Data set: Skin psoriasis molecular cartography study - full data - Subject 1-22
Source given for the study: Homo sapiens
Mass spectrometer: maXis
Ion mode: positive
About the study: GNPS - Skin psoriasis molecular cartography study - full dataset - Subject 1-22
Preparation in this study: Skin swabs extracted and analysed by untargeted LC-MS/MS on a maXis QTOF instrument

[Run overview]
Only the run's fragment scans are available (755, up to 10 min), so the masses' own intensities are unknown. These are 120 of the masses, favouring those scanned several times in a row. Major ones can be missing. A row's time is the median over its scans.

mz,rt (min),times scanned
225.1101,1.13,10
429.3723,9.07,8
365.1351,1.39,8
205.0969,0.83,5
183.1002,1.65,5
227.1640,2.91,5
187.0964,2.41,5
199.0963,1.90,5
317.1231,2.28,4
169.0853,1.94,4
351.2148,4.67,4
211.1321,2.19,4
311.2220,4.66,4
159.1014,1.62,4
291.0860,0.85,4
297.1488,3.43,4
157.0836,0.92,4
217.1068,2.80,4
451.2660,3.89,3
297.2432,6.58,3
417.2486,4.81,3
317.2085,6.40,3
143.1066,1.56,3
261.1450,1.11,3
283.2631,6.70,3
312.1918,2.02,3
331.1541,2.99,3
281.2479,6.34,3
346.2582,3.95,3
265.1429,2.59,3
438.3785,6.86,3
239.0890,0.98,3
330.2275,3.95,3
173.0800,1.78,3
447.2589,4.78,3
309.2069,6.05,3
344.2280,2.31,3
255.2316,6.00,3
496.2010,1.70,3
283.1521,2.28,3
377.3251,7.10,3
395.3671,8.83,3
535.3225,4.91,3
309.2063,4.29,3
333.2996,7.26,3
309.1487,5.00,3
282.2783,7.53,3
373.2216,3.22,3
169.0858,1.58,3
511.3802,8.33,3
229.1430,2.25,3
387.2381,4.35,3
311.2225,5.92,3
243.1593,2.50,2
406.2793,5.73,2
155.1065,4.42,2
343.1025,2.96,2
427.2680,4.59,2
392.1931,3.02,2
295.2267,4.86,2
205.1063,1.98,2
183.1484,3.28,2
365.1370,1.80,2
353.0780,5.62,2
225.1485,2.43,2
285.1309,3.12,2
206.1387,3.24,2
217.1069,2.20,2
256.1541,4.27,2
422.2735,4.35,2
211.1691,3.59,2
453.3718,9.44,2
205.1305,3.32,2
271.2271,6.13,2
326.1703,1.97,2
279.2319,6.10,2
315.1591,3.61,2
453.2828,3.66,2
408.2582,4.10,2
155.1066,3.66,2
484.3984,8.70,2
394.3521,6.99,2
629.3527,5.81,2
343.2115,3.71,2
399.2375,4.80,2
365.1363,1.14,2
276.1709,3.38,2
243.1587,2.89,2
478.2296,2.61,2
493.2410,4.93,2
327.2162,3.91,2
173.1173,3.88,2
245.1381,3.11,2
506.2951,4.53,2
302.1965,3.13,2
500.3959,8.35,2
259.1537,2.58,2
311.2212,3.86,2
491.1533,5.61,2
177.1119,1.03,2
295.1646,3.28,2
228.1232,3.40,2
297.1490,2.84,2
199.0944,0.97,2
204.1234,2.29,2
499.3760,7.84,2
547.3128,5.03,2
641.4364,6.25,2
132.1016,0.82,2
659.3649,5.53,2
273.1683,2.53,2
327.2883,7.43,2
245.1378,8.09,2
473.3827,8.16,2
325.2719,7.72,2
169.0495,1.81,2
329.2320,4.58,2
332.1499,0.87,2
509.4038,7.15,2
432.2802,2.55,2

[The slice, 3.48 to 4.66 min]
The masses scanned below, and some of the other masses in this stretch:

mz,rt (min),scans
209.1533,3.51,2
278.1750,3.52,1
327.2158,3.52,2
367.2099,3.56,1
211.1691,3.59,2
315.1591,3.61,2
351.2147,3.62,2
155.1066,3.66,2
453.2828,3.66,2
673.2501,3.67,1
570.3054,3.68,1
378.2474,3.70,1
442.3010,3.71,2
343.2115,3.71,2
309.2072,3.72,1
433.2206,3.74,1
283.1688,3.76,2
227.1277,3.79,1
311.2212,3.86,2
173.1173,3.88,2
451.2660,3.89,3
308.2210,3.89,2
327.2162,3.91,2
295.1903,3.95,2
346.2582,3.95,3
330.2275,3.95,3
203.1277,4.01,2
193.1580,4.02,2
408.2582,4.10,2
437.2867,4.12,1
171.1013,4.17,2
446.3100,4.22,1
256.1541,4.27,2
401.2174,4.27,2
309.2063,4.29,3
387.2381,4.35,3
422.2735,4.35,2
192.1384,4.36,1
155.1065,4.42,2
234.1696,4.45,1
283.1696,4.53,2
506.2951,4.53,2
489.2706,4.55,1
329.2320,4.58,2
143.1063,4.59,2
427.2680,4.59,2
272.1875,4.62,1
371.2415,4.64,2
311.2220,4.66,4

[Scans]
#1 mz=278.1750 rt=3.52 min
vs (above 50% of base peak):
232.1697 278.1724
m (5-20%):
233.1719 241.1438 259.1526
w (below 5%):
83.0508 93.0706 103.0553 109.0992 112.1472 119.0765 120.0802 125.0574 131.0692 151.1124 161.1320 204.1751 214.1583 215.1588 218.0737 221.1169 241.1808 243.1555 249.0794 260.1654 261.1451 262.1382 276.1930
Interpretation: Ion C16H24NO3+, likely [M+H]+ of C16H23NO3; structure open.

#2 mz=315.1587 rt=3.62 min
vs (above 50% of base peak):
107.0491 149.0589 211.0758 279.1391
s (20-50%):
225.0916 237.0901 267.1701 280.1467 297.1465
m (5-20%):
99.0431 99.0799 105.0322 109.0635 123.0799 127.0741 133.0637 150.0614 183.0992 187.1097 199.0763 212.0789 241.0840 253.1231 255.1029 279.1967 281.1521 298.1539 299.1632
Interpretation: The ion is C19H23O4+.

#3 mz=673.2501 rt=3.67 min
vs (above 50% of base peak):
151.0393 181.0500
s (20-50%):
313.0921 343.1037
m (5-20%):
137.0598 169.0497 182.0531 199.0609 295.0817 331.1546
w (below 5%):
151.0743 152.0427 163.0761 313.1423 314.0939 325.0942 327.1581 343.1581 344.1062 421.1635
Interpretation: The ion is C34H41O14+.

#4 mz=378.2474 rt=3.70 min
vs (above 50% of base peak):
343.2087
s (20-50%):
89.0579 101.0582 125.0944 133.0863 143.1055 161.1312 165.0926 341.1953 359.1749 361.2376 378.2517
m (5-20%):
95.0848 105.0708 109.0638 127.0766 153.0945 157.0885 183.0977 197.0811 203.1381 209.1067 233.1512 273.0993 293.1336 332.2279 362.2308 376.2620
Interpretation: Precursor loses H2O + NH3 to 343.2087. Fragments with one fitting formula: 105.0708 C8H9+.

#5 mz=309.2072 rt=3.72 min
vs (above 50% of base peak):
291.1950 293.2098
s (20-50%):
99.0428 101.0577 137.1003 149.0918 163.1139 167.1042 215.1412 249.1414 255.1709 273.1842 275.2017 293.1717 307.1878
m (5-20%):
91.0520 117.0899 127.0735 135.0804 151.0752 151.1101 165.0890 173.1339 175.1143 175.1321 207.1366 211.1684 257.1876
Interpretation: Tentative composition C18H29O4+.

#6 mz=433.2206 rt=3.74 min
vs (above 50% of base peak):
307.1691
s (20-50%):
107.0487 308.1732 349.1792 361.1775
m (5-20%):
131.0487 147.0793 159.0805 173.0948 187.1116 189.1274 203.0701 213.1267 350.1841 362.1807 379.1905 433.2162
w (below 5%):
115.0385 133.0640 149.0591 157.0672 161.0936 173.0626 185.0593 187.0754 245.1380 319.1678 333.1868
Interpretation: Ion C24H33O7+, likely [M+H]+ of C24H32O7; structure open.

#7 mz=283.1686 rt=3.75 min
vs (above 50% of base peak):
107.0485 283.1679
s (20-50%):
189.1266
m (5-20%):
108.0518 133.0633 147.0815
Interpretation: The ion is C19H23O2+.

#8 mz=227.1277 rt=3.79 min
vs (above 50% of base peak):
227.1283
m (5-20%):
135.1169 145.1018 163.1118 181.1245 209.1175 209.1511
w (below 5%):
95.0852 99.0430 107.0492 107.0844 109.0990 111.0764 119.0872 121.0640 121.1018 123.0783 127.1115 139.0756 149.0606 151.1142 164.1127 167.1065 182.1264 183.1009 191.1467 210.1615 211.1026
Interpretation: Ion C12H19O4+, likely [M+H]+ of C12H18O4; structure open.

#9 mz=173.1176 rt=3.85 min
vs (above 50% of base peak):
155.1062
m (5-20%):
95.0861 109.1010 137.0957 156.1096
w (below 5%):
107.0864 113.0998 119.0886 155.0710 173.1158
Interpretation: Ion C9H17O3+, likely [M+H]+ of C9H16O3; structure open.
Chance of each structure for C9H16O3 [M+H]+:
  4-oxononanoic acid, CCCCCC(=O)CCC(=O)O (0.20)
  6-(2-hydroxybutyl)oxan-2-one, CCC(O)CC1CCCC(=O)O1 (0.06)
  something else (0.74)

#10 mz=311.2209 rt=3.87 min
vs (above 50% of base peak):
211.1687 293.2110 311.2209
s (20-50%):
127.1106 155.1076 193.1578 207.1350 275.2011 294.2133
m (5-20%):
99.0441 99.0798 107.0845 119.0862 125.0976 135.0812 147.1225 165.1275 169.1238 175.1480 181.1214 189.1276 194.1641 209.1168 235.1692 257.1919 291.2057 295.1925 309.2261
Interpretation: The ion is C18H31O4+.

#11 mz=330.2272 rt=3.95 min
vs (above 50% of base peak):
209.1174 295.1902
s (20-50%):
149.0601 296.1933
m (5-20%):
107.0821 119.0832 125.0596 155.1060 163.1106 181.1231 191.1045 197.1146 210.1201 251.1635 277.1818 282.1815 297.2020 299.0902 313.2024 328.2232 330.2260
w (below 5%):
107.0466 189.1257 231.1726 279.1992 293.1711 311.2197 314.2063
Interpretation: Ion C17H32NO5+, likely [M+NH4]+ of C17H28O5; structure open.

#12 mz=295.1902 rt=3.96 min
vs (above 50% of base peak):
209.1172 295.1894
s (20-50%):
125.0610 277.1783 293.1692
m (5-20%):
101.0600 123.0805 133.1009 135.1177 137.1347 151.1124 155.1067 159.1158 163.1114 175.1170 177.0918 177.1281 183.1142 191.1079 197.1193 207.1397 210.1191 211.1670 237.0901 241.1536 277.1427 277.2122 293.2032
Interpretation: Appears at about the same time as scan 11, and together they fit one molecule, C17H28O5, as [M+NH4]+ there and [M+H-H2O]+ here. That would make the ion C17H27O4+.

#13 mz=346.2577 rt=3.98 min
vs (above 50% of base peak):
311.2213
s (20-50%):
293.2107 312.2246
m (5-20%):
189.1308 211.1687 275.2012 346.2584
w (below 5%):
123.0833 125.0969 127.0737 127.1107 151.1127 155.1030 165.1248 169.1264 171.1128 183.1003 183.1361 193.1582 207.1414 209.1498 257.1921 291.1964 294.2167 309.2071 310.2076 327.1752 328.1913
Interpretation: Ion C18H36NO5+, likely [M+NH4]+ of C18H32O5; structure open.

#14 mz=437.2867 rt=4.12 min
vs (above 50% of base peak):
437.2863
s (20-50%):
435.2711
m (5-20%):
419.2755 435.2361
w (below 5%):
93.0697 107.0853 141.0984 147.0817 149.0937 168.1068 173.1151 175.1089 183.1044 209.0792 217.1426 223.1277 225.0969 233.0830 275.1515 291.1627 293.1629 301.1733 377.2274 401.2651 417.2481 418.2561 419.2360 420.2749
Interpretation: Precursor loses H2O to 419.2755. Fragments with one fitting formula: 107.0853 C8H11+.

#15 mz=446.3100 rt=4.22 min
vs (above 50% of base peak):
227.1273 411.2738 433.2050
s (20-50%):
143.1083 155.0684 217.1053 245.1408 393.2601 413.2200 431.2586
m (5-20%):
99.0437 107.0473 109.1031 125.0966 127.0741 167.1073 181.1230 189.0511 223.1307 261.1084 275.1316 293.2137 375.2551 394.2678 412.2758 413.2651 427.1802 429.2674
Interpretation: Precursor loses H2O + NH3 to 411.2738. Fragments with one fitting formula: 125.0966 C8H13O+.

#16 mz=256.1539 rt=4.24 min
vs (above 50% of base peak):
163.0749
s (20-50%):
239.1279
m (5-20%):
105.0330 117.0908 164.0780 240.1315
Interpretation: The ion is C13H22NO4+. Class: Benzene and substituted derivatives.

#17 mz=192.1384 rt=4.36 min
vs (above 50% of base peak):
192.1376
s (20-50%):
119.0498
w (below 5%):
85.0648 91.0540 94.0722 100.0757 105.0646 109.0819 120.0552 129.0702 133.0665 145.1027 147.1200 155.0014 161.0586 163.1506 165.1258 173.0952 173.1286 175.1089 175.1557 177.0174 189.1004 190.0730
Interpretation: The ion is C12H18NO+.

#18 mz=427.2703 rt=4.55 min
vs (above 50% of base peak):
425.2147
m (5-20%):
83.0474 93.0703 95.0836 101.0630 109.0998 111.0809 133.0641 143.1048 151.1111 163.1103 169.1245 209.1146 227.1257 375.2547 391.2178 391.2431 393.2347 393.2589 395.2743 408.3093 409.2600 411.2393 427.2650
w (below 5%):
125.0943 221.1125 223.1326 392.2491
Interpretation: Precursor loses H2O to 409.2600. Fragments with one fitting formula: 111.0809 C7H11O+, 93.0703 C7H9+.

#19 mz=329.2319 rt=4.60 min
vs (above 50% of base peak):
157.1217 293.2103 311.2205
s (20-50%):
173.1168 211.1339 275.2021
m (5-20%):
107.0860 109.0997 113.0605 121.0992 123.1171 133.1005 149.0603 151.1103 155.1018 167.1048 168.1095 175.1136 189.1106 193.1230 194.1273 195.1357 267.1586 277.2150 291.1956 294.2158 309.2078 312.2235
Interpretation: Ion C18H33O5+, likely [M+H]+ of C18H32O5; structure open.

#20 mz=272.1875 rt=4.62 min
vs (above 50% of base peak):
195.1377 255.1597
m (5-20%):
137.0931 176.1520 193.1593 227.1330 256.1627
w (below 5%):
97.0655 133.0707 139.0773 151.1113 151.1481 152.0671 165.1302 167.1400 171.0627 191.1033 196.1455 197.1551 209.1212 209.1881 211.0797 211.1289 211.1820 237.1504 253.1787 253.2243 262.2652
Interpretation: Ion C14H26NO4+, likely [M+NH4]+ of C14H22O4; structure open.

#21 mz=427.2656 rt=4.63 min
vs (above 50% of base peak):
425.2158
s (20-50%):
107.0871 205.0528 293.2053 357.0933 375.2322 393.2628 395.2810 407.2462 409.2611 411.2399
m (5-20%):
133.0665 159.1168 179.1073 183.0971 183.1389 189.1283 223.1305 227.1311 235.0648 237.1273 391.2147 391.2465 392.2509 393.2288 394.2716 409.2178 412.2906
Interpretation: Precursor loses 2 H2O to 391.2465. Fragments with one fitting formula: 159.1168 C12H15+.

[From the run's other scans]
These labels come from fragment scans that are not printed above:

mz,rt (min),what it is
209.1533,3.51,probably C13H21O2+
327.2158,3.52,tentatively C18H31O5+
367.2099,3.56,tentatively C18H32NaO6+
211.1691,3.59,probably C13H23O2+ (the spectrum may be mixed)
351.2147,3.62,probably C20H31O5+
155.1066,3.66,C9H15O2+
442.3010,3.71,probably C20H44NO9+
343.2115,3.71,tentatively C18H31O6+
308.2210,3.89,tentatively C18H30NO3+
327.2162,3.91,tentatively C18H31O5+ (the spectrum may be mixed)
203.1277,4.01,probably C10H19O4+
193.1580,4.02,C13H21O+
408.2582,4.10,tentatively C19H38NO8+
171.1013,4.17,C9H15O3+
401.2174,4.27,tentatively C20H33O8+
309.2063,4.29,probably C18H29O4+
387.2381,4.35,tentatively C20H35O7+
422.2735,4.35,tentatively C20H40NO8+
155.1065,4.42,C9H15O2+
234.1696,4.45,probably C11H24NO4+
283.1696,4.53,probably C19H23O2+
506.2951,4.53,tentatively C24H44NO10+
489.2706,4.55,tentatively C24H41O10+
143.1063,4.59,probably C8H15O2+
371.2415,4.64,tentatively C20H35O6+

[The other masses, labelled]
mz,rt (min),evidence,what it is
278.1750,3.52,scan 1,probably C16H23NO3 [M+H]+
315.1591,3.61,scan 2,C19H23O4+
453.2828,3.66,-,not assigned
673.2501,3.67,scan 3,C34H41O14+
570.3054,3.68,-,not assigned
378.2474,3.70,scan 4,not assigned
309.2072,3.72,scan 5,tentatively C18H29O4+
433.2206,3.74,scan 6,probably C24H32O7 [M+H]+
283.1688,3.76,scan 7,C19H23O2+
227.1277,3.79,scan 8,probably C12H18O4 [M+H]+
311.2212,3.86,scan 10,C18H31O4+
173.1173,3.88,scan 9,probably C9H16O3 [M+H]+
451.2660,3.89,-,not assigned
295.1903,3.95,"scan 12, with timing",probably [M+H-H2O]+ of the molecule that gives 330.2275 (C17H28O5)
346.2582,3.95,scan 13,probably C18H32O5 [M+NH4]+
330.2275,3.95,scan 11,probably C17H28O5 [M+NH4]+
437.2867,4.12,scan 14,not assigned
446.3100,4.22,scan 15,not assigned
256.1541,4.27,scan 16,C13H22NO4+
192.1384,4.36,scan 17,C12H18NO+
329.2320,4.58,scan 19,probably C18H32O5 [M+H]+
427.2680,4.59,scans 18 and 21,not assigned
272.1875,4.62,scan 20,probably C14H22O4 [M+NH4]+
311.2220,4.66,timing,probably [M+H-H2O]+ of the molecule that gives 329.2320 (C18H32O5)

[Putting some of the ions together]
- At 3.95 min, 2 masses probably come from one molecule, C17H28O5: 330.2275 [M+NH4]+ and 295.1903 [M+H-H2O]+.
- At 4.58 min, 2 masses probably come from one molecule, C18H32O5: 329.2320 [M+H]+ and 311.2220 [M+H-H2O]+.